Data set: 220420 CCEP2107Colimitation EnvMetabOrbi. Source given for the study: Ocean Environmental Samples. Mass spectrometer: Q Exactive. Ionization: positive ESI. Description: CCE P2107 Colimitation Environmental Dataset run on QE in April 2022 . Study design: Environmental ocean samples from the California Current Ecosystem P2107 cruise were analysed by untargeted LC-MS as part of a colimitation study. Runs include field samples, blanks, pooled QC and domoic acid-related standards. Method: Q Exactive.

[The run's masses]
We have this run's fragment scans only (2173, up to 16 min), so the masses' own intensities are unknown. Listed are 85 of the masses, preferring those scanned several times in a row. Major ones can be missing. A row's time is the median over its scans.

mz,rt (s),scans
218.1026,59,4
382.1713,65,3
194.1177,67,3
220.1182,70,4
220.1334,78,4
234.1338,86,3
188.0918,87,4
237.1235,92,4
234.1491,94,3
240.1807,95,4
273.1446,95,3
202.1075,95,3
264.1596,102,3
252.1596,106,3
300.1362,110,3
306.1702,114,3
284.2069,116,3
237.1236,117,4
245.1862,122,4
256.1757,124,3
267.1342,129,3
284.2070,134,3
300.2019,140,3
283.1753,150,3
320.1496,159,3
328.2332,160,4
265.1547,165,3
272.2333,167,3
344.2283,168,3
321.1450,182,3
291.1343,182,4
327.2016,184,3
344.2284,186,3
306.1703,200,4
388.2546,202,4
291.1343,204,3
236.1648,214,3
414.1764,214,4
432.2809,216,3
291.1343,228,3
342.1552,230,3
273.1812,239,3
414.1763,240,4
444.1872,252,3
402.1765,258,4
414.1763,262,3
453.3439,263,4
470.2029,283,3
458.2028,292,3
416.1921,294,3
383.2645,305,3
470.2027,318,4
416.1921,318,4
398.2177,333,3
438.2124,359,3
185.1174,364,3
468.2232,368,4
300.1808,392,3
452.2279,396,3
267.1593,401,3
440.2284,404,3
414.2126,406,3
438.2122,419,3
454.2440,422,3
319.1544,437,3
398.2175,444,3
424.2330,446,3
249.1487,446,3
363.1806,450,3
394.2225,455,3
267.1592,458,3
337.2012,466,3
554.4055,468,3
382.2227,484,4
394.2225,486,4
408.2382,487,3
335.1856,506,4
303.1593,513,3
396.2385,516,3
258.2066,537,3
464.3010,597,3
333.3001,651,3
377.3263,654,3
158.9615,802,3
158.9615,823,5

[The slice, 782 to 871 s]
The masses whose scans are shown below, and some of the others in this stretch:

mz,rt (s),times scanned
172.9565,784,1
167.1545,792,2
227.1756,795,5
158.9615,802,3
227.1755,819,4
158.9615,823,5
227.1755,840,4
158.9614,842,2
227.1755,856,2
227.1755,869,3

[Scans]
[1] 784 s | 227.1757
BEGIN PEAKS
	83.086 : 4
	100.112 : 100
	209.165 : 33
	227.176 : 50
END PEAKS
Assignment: The ion is C12H23N2O2+. Estimated probability 1.00.
Annotated peaks: m/z 100.112 C6H14N+ | m/z 209.165 C12H21N2O+ (loss of H2O) | m/z 227.176 C12H23N2O2+ (precursor)

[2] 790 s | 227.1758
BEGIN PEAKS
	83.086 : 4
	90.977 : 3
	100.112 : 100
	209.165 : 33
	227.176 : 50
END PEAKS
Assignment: The ion is C12H23N2O2+. Estimated probability 1.00.
Annotated peaks: m/z 100.112 C6H14N+ | m/z 209.165 C12H21N2O+ (loss of H2O) | m/z 227.176 C12H23N2O2+ (precursor)

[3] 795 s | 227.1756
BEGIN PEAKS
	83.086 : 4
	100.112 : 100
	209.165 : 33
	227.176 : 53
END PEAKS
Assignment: The ion is C12H23N2O2+. Estimated probability 1.00.
Annotated peaks: m/z 83.086 C6H11+ | m/z 100.112 C6H14N+ | m/z 209.165 C12H21N2O+ (loss of H2O) | m/z 227.176 C12H23N2O2+ (precursor)

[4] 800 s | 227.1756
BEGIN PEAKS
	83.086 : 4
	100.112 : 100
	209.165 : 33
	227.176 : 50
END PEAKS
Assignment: The ion is C12H23N2O2+. Estimated probability 1.00.
Annotated peaks: m/z 100.112 C6H14N+ | m/z 209.165 C12H21N2O+ (loss of H2O) | m/z 227.176 C12H23N2O2+ (precursor)

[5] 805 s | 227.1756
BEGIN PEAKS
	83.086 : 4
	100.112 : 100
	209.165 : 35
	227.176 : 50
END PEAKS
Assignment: The ion is C12H23N2O2+. Estimated probability 1.00.
Annotated peaks: m/z 83.086 C6H11+ | m/z 100.112 C6H14N+ | m/z 209.165 C12H21N2O+ (loss of H2O) | m/z 227.176 C12H23N2O2+ (precursor)

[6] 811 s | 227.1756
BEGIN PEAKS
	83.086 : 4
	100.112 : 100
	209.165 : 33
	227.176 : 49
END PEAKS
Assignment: The ion is C12H23N2O2+. Estimated probability 1.00.
Annotated peaks: m/z 83.086 C6H11+ | m/z 100.112 C6H14N+ | m/z 209.165 C12H21N2O+ (loss of H2O) | m/z 227.176 C12H23N2O2+ (precursor)

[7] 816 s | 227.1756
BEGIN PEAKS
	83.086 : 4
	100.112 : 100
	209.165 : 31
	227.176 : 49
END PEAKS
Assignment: The ion is C12H23N2O2+. Estimated probability 1.00.
Annotated peaks: m/z 83.086 C6H11+ | m/z 100.112 C6H14N+ | m/z 209.165 C12H21N2O+ (loss of H2O) | m/z 227.176 C12H23N2O2+ (precursor)

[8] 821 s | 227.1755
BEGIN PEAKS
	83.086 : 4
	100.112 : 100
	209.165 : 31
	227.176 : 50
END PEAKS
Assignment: The ion is C12H23N2O2+. Estimated probability 1.00.
Annotated peaks: m/z 100.112 C6H14N+ | m/z 209.165 C12H21N2O+ (loss of H2O) | m/z 227.176 C12H23N2O2+ (precursor)

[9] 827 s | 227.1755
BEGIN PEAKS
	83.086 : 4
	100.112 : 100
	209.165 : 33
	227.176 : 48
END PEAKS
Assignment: The ion is C12H23N2O2+. Estimated probability 1.00.
Annotated peaks: m/z 83.086 C6H11+ | m/z 100.112 C6H14N+ | m/z 209.165 C12H21N2O+ (loss of H2O) | m/z 227.176 C12H23N2O2+ (precursor)

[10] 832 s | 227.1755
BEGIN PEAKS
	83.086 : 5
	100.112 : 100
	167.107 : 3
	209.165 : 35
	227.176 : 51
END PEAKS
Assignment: The ion is C12H23N2O2+. Estimated probability 1.00.
Annotated peaks: m/z 83.086 C6H11+ | m/z 100.112 C6H14N+ | m/z 209.165 C12H21N2O+ (loss of H2O) | m/z 227.176 C12H23N2O2+ (precursor)

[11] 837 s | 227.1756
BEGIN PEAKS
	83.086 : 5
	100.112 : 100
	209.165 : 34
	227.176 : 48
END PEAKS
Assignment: The ion is C12H23N2O2+. Estimated probability 1.00.
Annotated peaks: m/z 83.086 C6H11+ | m/z 100.112 C6H14N+ | m/z 209.165 C12H21N2O+ (loss of H2O) | m/z 227.176 C12H23N2O2+ (precursor)

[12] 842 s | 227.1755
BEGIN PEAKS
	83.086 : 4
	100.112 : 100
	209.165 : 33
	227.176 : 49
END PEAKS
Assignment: The ion is C12H23N2O2+. Estimated probability 1.00.
Annotated peaks: m/z 100.112 C6H14N+ | m/z 209.165 C12H21N2O+ (loss of H2O) | m/z 227.176 C12H23N2O2+ (precursor)

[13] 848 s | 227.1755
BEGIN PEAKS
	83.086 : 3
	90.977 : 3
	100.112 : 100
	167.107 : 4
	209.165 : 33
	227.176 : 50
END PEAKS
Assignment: The ion is C12H23N2O2+. Estimated probability 1.00.
Annotated peaks: m/z 100.112 C6H14N+ | m/z 209.165 C12H21N2O+ (loss of H2O) | m/z 227.176 C12H23N2O2+ (precursor)

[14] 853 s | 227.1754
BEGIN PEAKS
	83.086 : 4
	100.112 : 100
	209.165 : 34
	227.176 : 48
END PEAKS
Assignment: The ion is C12H23N2O2+. Estimated probability 1.00.
Annotated peaks: m/z 100.112 C6H14N+ | m/z 209.165 C12H21N2O+ (loss of H2O) | m/z 227.176 C12H23N2O2+ (precursor)

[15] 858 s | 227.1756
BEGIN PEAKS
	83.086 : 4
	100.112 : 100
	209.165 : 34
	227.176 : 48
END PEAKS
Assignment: The ion is C12H23N2O2+. Estimated probability 1.00.
Annotated peaks: m/z 83.086 C6H11+ | m/z 100.112 C6H14N+ | m/z 209.165 C12H21N2O+ (loss of H2O) | m/z 227.176 C12H23N2O2+ (precursor)

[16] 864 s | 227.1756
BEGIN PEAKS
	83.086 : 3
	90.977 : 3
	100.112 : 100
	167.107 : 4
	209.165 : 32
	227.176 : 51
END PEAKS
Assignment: The ion is C12H23N2O2+. Estimated probability 1.00.
Annotated peaks: m/z 100.112 C6H14N+ | m/z 209.165 C12H21N2O+ (loss of H2O) | m/z 227.176 C12H23N2O2+ (precursor)

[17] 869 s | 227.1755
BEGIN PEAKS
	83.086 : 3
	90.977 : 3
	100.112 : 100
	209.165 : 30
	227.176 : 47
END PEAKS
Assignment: The ion is C12H23N2O2+. Estimated probability 1.00.
Annotated peaks: m/z 100.112 C6H14N+ | m/z 209.165 C12H21N2O+ (loss of H2O) | m/z 227.176 C12H23N2O2+ (precursor)

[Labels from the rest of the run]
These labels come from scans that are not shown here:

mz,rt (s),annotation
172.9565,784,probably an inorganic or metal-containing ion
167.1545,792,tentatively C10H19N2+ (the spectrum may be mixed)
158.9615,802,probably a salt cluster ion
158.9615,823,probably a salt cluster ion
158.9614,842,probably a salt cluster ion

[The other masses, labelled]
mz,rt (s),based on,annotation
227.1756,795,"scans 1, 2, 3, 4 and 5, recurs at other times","C12H23N2O2+ (perhaps background, or a peak's tail)"
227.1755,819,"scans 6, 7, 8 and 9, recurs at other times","C12H23N2O2+ (perhaps background, or a peak's tail)"
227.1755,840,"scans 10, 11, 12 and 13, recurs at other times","C12H23N2O2+ (perhaps background, or a peak's tail)"
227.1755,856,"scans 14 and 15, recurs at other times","C12H23N2O2+ (perhaps background, or a peak's tail)"
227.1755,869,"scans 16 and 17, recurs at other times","C12H23N2O2+ (perhaps background, or a peak's tail)"